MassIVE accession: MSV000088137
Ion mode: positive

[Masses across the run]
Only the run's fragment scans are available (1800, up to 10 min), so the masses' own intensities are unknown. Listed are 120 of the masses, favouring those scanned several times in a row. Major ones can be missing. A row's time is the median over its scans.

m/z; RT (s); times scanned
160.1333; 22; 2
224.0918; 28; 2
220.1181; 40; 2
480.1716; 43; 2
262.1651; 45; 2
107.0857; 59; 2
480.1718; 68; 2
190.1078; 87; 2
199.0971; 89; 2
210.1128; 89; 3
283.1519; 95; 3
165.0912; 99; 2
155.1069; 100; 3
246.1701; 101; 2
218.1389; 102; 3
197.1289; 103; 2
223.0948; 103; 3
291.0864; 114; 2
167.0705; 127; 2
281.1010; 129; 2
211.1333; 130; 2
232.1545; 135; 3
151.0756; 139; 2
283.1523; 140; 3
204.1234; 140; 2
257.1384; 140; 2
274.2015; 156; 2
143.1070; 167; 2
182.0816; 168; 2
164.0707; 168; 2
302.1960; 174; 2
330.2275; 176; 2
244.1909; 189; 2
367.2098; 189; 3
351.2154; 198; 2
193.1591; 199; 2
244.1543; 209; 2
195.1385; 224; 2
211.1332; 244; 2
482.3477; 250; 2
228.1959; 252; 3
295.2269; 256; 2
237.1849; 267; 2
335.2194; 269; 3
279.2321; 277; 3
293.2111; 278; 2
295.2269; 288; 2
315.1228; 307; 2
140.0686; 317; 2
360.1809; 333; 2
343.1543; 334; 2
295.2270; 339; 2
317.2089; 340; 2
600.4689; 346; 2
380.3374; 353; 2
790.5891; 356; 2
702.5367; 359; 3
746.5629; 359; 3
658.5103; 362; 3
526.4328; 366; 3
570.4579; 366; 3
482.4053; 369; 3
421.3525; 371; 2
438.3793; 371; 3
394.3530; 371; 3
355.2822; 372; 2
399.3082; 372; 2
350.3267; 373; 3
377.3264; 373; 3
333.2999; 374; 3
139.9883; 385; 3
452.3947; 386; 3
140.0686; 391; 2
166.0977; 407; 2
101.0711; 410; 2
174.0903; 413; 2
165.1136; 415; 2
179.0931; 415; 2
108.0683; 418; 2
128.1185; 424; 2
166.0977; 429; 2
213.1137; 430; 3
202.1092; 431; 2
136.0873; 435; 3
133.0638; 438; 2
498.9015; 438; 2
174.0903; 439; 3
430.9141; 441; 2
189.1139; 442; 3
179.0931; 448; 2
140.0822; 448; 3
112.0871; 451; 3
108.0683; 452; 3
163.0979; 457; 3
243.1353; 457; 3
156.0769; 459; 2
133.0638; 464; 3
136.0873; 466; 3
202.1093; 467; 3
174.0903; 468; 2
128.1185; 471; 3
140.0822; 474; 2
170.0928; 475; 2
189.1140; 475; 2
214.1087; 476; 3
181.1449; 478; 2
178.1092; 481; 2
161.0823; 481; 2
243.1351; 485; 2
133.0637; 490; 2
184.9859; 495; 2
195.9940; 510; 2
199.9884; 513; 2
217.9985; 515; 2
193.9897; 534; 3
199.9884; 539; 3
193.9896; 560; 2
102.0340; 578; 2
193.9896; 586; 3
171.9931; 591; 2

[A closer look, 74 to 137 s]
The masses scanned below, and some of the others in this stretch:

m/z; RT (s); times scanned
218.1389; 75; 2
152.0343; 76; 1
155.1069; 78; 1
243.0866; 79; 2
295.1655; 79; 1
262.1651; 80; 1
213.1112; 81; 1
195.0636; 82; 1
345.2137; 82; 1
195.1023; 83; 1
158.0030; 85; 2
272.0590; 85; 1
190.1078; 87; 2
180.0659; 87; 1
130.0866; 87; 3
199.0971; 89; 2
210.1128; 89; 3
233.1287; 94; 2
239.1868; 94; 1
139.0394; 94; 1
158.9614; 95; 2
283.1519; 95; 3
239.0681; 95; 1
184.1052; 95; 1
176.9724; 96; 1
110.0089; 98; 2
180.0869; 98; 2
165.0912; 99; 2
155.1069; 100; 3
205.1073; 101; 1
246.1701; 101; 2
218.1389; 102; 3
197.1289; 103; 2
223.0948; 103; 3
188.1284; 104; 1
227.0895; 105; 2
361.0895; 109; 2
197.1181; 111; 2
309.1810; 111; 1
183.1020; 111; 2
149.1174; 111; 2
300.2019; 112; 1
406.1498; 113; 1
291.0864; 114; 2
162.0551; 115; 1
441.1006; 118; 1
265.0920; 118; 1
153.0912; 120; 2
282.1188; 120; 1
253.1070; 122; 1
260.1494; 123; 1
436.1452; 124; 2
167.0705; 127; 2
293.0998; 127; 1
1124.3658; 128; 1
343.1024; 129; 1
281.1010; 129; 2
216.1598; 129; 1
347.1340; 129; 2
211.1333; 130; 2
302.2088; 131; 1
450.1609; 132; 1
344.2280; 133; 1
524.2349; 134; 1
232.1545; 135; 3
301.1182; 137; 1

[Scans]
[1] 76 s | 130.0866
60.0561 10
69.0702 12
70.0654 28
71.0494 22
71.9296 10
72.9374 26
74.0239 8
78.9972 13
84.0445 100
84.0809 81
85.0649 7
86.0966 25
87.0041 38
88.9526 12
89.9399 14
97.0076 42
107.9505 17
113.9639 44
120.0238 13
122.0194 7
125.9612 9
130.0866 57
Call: C6H12NO2+; most likely C6H11NO2 as [M+H]+. No structure assigned. Confidence 0.81.
Annotated peaks: 69.0702 C5H9+ loss of CH3NO2; 70.0654 C4H8N+ loss of C2H4O2; 71.0494 C4H7O+ loss of C2H5NO; 74.0239 C2H4NO2+ loss of C4H8; 84.0445 C4H6NO+ loss of C2H6O; 84.0809 C5H10N+ loss of CH2O2; 85.0649 C5H9O+ loss of CH3NO; 86.0966 C5H12N+ loss of CO2; 130.0866 C6H12NO2+ precursor

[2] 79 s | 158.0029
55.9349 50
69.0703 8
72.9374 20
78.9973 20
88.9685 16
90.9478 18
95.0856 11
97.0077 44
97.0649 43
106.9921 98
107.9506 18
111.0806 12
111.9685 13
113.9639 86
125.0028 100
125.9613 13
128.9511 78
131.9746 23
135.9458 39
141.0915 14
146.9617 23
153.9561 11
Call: Probably not a sample metabolite as such: iron adduct ion, FeC5H10O2+. Confidence 0.97.

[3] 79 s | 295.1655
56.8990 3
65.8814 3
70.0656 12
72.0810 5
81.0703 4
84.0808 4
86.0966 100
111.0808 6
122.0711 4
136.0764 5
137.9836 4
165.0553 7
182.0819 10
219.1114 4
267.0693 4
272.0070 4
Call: Tentatively H-Leu-Tyr-OH, CC(C)CC(N)C(=O)NC(Cc1ccc(O)cc1)C(=O)O or a related isomer (C15H22N2O4, [M+H]+). Confidence 0.62. Likely class: Carboxylic acids and derivatives.
Annotated peaks: 70.0656 C4H8N+; 72.0810 C4H10N+; 81.0703 C6H9+; 84.0808 C5H10N+; 86.0966 C5H12N+; 111.0808 C7H11O+; 136.0764 C8H10NO+; 165.0553 C9H9O3+; 182.0819 C9H12NO3+

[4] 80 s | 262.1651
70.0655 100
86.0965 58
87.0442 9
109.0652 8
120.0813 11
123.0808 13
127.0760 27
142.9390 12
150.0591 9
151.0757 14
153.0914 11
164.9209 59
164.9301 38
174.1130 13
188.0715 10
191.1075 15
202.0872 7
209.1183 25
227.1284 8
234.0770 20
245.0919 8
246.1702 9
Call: Ion formula probably C12H24NO5+. Confidence 0.81.
Annotated peaks: 87.0442 C4H7O2+; 109.0652 C7H9O+; 123.0808 C8H11O+; 127.0760 C7H11O2+; 151.0757 C9H11O2+; 153.0914 C9H13O2+; 174.1130 C8H16NO3+ loss of C4H8O2; 191.1075 C12H15O2+; 209.1183 C12H17O3+ loss of 2 H2O + NH3; 227.1284 C12H19O4+ loss of H2O + NH3

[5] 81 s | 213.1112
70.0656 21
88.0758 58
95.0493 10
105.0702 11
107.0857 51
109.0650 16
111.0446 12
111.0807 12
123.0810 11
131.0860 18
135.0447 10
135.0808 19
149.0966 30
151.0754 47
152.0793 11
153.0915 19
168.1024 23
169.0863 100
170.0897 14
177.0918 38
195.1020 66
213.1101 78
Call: Mass differences fit H2O to 195.1020. Small ions: 169.0863 C9H13O3+, 168.1024 C9H14NO2+, 153.0915 C9H13O2+, 149.0966 C10H13O+, 135.0808 C9H11O+, 123.0810 C8H11O+, 111.0807 C7H11O+, 111.0446 C6H7O2+, 109.0650 C7H9O+, 107.0857 C8H11+, 105.0702 C8H9+, 95.0493 C6H7O+, 88.0758 C4H10NO+, 70.0656 C4H8N+. No formula scored well. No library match.

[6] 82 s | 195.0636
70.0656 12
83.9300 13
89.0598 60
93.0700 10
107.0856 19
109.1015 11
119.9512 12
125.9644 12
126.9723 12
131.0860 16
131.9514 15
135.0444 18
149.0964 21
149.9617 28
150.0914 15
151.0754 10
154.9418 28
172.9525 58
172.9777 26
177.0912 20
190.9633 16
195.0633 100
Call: Small ions: 107.0856 C8H11+, 93.0700 C7H9+, 89.0598 C4H9O2+. No formula scored well. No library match.

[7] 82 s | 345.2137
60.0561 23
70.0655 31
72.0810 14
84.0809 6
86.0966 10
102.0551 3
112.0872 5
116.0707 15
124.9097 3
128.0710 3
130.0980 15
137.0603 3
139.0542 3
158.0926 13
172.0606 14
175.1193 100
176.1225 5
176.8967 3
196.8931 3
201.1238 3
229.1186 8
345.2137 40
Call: Ion formula probably C15H29N4O5+. Confidence 0.66.
Annotated peaks: 70.0655 C4H8N+; 72.0810 C4H10N+; 84.0809 C5H10N+; 86.0966 C5H12N+; 112.0872 C5H10N3+; 116.0707 C5H10NO2+; 130.0980 C5H12N3O+; 158.0926 C6H12N3O2+; 172.0606 C7H10NO4+; 175.1193 C6H15N4O2+; 229.1186 C10H17N2O4+; 345.2137 C15H29N4O5+ precursor
Candidates for C15H28N4O5 [M+H]+, with the chance of each: N=C(N)NCCCC(NC(=O)CCCCCCCC(=O)O)C(=O)O (in silico), p=0.14; something else, p=0.86

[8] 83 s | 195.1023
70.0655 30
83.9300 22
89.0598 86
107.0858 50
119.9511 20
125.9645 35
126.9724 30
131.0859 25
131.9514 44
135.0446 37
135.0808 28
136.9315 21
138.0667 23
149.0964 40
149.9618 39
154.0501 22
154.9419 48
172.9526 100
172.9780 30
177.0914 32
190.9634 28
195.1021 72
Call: Mass differences fit H2O to 177.0914, CH2O2 to 149.0964, C2H4O2 to 135.0808, CH2O2 + H2O to 131.0859. Small ions: 149.0964 C10H13O+, 138.0667 C6H8N3O+, 135.0808 C9H11O+, 131.0859 C10H11+, 107.0858 C8H11+, 89.0598 C4H9O2+, 70.0655 C4H8N+. No formula scored well. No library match.

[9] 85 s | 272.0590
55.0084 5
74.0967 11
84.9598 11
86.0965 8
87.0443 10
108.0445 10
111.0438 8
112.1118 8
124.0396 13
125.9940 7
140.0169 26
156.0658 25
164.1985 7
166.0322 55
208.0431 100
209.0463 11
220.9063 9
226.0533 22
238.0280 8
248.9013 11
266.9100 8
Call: C11H14NO5S+; most likely C11H13NO5S as [M+H]+. No structure assigned. Confidence 0.93.
Annotated peaks: 87.0443 C4H7O2+; 108.0445 C6H6NO+; 111.0438 C6H7O2+; 124.0396 C6H6NO2+; 140.0169 C6H6NOS+; 156.0658 C7H10NO3+; 166.0322 C8H8NOS+; 208.0431 C10H10NO2S+ loss of CH2O2 + H2O; 226.0533 C10H12NO3S+ loss of CH2O2
Candidates for C11H13NO5S [M+H]+, with the chance of each: CC(=O)Nc1ccc(O)c(SCC(O)C(=O)O)c1 (in silico), p=0.22; something else, p=0.78

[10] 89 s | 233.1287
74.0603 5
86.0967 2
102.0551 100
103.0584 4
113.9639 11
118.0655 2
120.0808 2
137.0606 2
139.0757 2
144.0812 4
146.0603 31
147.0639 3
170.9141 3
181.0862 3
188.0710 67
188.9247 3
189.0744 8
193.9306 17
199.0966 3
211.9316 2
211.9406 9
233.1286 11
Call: Likely 2-(dimethylamino)-3-(1H-indol-3-yl)propanoic acid, CN(C)C(Cc1c[nH]c2ccccc12)C(=O)O (C13H16N2O2, [M+H]+). Confidence 0.71. Likely class: Indoles and derivatives.
Annotated peaks: 74.0603 C3H8NO+; 102.0551 C4H8NO2+ from *C(C(=O)O)N(C)C; 144.0812 C10H10N+ loss of C3H7NO2; 146.0603 C9H8NO+ loss of C4H9NO; 188.0710 C11H10NO2+ loss of C2H7N; 233.1286 C13H17N2O2+ precursor
Candidates for C13H16N2O2 [M+H]+, with the chance of each: 2-(dimethylamino)-3-(1H-indol-3-yl)propanoic acid, CN(C)C(Cc1c[nH]c2ccccc12)C(=O)O, p=0.71; something else, p=0.29

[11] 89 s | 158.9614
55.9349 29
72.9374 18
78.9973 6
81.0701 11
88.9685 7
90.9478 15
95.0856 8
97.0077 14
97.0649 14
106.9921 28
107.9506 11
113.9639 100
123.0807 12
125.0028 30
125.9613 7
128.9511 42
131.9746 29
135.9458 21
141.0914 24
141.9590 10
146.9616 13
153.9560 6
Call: Likely salt cluster ion. Confidence 0.80.

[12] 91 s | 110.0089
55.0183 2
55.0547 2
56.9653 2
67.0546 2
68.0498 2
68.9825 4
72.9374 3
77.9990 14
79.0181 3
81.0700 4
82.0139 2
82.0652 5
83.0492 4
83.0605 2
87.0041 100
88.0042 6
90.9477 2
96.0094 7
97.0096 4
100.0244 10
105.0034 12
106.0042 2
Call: Probably not a sample metabolite as such: magnesium adduct ion, MgC3H4NO2+. Confidence 0.94.

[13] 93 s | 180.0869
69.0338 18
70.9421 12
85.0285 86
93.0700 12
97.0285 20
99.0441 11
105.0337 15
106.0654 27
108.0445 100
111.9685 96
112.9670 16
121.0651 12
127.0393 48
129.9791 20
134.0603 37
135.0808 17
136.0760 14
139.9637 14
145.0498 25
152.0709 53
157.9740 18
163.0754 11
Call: Ion formula C6H14NO5+; adduct and structure open. Some main peaks are unassigned, so the spectrum may be mixed.

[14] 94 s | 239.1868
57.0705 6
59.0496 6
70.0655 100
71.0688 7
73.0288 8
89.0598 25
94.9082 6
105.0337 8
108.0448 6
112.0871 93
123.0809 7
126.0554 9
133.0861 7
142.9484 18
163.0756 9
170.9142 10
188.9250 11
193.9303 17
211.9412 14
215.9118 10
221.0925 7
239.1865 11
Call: Small ions: 112.0871 C5H10N3+, 108.0448 C6H6NO+, 70.0655 C4H8N+. Ranked ion formulas (unconfirmed): C12H23N4O+, score 0.11. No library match.

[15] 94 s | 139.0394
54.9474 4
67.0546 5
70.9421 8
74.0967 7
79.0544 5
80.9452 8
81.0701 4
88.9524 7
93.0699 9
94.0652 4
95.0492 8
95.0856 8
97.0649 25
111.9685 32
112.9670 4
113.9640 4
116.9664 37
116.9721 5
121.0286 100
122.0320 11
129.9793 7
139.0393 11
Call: Tentatively Salicylic acid, O=C(O)c1ccccc1O (C7H6O3, [M+H]+).

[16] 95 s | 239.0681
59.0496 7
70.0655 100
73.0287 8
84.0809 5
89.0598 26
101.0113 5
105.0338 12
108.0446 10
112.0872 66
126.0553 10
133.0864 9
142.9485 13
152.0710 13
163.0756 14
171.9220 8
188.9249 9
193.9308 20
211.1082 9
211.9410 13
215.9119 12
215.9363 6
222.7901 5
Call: Small ions: 152.0710 C8H10NO2+, 133.0864 C6H13O3+, 126.0553 C6H8NO2+, 112.0872 C5H10N3+, 108.0446 C6H6NO+, 89.0598 C4H9O2+, 84.0809 C5H10N+, 73.0287 C3H5O2+, 70.0655 C4H8N+, 59.0496 C3H7O+. No formula scored well. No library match.

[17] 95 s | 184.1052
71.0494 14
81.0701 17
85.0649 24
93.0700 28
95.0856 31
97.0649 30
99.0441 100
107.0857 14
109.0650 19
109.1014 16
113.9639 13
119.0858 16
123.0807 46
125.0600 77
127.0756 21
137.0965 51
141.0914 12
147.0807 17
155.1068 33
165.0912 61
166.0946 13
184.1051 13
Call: C10H15O3+; most likely C10H14O3 as [M+H]+. No structure assigned. The selected precursor is its M+1 isotope peak. Confidence 0.79.

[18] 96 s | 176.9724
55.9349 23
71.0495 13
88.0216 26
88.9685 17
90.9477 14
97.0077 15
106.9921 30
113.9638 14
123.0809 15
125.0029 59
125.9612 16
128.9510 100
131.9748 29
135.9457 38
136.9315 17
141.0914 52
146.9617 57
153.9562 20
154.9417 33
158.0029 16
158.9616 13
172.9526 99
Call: Likely inorganic or metal-containing ion. Confidence 0.80.

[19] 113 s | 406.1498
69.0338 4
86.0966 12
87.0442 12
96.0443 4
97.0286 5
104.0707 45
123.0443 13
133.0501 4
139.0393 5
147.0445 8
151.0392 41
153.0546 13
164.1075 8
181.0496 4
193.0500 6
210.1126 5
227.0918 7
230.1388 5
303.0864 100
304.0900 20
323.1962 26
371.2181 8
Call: C20H24NO8+; most likely C20H23NO8 as [M+H]+. No structure assigned. Confidence 0.91. Likely class: Flavonoids.
Annotated peaks: 86.0966 C5H12N+; 87.0442 C4H7O2+; 97.0286 C5H5O2+; 104.0707 C4H10NO2+; 123.0443 C7H7O2+; 139.0393 C7H7O3+; 147.0445 C9H7O2+; 151.0392 C8H7O3+; 153.0546 C8H9O3+; 164.1075 C10H14NO+; 181.0496 C9H9O4+; 193.0500 C10H9O4+; 210.1126 C11H16NO3+; 227.0918 C11H15O5+; 303.0864 C16H15O6+
Candidates for C20H23NO8 [M+H]+, with the chance of each: O=C(O)CCCNCc1c(O)cc(O)c2c1OC(c1ccc(O)c(O)c1)C(O)C2 (in silico), p=0.20; something else, p=0.80

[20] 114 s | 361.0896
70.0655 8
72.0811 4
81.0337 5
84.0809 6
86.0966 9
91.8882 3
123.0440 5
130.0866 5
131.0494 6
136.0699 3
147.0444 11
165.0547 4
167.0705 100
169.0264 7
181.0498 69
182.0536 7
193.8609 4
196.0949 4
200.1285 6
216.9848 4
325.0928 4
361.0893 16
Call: Ion formula C16H18NaO8+; adduct and structure open. A better scan would help confirm this. Confidence 0.97.
Annotated peaks: 81.0337 C5H5O+; 123.0440 C7H7O2+; 131.0494 C9H7O+; 147.0444 C9H7O2+; 165.0547 C9H9O3+; 167.0705 C9H11O3+; 169.0264 C9H6NaO2+; 181.0498 C9H9O4+; 325.0928 C15H17O8+ loss of CHNa; 361.0893 C16H18NaO8+ precursor

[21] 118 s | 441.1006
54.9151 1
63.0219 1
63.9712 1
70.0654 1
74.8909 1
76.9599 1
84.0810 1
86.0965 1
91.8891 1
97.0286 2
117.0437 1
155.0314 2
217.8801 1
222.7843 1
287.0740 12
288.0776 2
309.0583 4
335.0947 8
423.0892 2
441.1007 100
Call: Mass differences fit C5H8O4 to 309.0583. Small ions: 97.0286 C5H5O2+, 86.0965 C5H12N+, 84.0810 C5H10N+, 70.0654 C4H8N+. No formula scored well. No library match.

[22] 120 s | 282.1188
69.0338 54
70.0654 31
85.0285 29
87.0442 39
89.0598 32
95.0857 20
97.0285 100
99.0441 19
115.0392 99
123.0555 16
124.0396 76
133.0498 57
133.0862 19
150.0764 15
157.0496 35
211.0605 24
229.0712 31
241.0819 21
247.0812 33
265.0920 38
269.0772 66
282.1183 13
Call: Ion formula probably C10H20NO8+. Confidence 0.71.
Annotated peaks: 69.0338 C4H5O+; 70.0654 C4H8N+; 85.0285 C4H5O2+; 87.0442 C4H7O2+; 89.0598 C4H9O2+; 95.0857 C7H11+; 97.0285 C5H5O2+; 99.0441 C5H7O2+; 115.0392 C5H7O3+; 124.0396 C6H6NO2+; 133.0498 C5H9O4+; 133.0862 C6H13O3+; 150.0764 C5H12NO4+; 157.0496 C7H9O4+; 211.0605 C10H11O5+; 229.0712 C10H13O6+ loss of 2 H2O + NH3; 247.0812 C10H15O7+ loss of H2O + NH3; 265.0920 C10H17O8+ loss of NH3; 282.1183 C10H20NO8+ precursor

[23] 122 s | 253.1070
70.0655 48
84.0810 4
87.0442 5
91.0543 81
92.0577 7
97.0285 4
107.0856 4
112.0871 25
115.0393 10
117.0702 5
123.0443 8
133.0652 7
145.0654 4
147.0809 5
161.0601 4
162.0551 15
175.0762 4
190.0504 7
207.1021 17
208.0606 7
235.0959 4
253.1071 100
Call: Mass differences fit CH2O2 to 207.1021, C2H8NO4P to 112.0871, C6H10O5 to 91.0543. Small ions: 123.0443 C7H7O2+, 117.0702 C9H9+, 115.0393 C5H7O3+, 112.0871 C5H10N3+, 97.0285 C5H5O2+, 91.0543 C7H7+, 87.0442 C4H7O2+, 70.0655 C4H8N+. No formula scored well. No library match.

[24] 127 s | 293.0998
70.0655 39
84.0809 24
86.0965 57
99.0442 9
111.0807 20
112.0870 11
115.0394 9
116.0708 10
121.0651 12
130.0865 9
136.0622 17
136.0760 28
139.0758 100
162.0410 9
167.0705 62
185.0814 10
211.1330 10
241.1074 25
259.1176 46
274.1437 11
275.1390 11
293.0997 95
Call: Small ions: 162.0410 C6H4N5O+, 139.0758 C8H11O2+, 136.0760 C8H10NO+, 136.0622 C5H6N5+, 130.0865 C6H12NO2+, 121.0651 C8H9O+, 116.0708 C5H10NO2+, 115.0394 C5H7O3+, 112.0870 C5H10N3+, 111.0807 C7H11O+, 99.0442 C5H7O2+, 86.0965 C5H12N+, 84.0809 C5H10N+, 70.0655 C4H8N+. Ranked ion formulas (unconfirmed): C11H13N6O4+, score 0.18. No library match.

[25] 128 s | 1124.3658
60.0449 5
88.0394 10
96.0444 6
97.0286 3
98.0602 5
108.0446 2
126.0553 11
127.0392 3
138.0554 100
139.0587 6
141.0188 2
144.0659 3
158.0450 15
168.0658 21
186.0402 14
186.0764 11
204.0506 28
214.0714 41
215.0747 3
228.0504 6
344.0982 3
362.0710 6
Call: Small ions: 168.0658 C8H10NO3+, 158.0450 C6H8NO4+, 138.0554 C7H8NO2+, 126.0553 C6H8NO2+, 96.0444 C5H6NO+, 88.0394 C3H6NO2+, 60.0449 C2H6NO+. No formula scored well. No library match.

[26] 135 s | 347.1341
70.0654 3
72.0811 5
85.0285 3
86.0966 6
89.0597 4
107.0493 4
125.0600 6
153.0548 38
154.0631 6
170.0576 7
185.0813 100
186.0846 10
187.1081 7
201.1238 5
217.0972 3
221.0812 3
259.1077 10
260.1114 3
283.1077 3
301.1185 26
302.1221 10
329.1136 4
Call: C15H23O9+; most likely C15H22O9 as [M+H]+. No structure assigned. Confidence 0.81. Likely class: Organooxygen compounds.
Annotated peaks: 107.0493 C7H7O+; 125.0600 C7H9O2+; 153.0548 C8H9O3+; 185.0813 C9H13O4+

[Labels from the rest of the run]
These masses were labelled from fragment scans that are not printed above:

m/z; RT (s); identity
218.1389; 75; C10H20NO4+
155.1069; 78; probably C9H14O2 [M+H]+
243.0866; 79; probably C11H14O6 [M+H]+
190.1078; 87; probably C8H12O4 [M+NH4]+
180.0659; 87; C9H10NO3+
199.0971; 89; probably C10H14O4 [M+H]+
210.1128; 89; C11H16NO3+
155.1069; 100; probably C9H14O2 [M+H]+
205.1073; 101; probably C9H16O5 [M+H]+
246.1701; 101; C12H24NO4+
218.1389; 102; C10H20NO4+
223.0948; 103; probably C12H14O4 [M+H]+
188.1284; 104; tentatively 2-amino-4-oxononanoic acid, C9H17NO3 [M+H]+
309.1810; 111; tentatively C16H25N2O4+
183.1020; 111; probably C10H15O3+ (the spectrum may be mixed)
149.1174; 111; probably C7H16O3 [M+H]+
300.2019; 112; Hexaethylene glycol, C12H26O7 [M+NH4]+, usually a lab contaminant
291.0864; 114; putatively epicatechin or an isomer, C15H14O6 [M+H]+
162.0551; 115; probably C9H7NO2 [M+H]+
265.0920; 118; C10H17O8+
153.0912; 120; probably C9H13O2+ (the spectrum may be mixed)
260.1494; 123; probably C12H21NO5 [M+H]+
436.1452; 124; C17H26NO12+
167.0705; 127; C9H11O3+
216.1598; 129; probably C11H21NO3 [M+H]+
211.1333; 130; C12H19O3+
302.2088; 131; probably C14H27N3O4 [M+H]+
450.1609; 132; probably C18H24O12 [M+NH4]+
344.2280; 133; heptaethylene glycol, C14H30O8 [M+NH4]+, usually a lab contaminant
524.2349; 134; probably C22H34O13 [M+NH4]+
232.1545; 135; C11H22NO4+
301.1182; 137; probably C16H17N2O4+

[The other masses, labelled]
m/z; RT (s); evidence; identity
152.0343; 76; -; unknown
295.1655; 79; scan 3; tentatively H-Leu-Tyr-OH or an isomer, C15H22N2O4 [M+H]+
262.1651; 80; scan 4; tentatively C12H24NO5+
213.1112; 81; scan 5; unknown
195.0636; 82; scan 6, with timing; probably [M+Na]+ of the molecule that gives 190.1078 (C8H12O4)
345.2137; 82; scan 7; tentatively C15H29N4O5+
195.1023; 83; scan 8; unknown
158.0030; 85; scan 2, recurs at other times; probably an iron adduct ion (perhaps background, or a peak's tail)
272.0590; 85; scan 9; probably C11H13NO5S [M+H]+
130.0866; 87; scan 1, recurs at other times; probably C6H11NO2 [M+H]+ (perhaps background, or a peak's tail)
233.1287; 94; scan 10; likely 2-(dimethylamino)-3-(1H-indol-3-yl)propanoic acid, C13H16N2O2 [M+H]+
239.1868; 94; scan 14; unknown
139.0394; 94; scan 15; tentatively Salicylic acid, C7H6O3 [M+H]+
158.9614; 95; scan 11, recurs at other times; probably a salt cluster ion (perhaps background, or a peak's tail)
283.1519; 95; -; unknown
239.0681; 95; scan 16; unknown
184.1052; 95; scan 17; perhaps an isotope peak of C10H15O3+
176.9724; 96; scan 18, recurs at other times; probably an inorganic or metal-containing ion (perhaps background, or a peak's tail)
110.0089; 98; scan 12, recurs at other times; probably a magnesium adduct ion (perhaps background, or a peak's tail)
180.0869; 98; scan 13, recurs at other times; probably C6H14NO5+ (the spectrum may be mixed) (perhaps background, or a peak's tail)
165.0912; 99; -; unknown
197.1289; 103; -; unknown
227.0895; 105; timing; probably [M+Na]+ of the molecule that gives 205.1073 (C9H16O5)
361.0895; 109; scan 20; probably C16H18NaO8+
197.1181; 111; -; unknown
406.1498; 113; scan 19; probably C20H23NO8 [M+H]+
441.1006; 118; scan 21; unknown
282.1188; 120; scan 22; tentatively C10H20NO8+
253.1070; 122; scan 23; unknown
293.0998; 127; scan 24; unknown
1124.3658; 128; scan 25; unknown
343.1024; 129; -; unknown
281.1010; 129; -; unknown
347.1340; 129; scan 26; probably C15H22O9 [M+H]+

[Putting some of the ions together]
- At 87 s, 2 masses probably come from one molecule, C8H12O4: 190.1078 [M+NH4]+ and 195.0636 [M+Na]+.
- At 101 s, 2 masses probably come from one molecule, C9H16O5: 205.1073 [M+H]+ and 227.0895 [M+Na]+.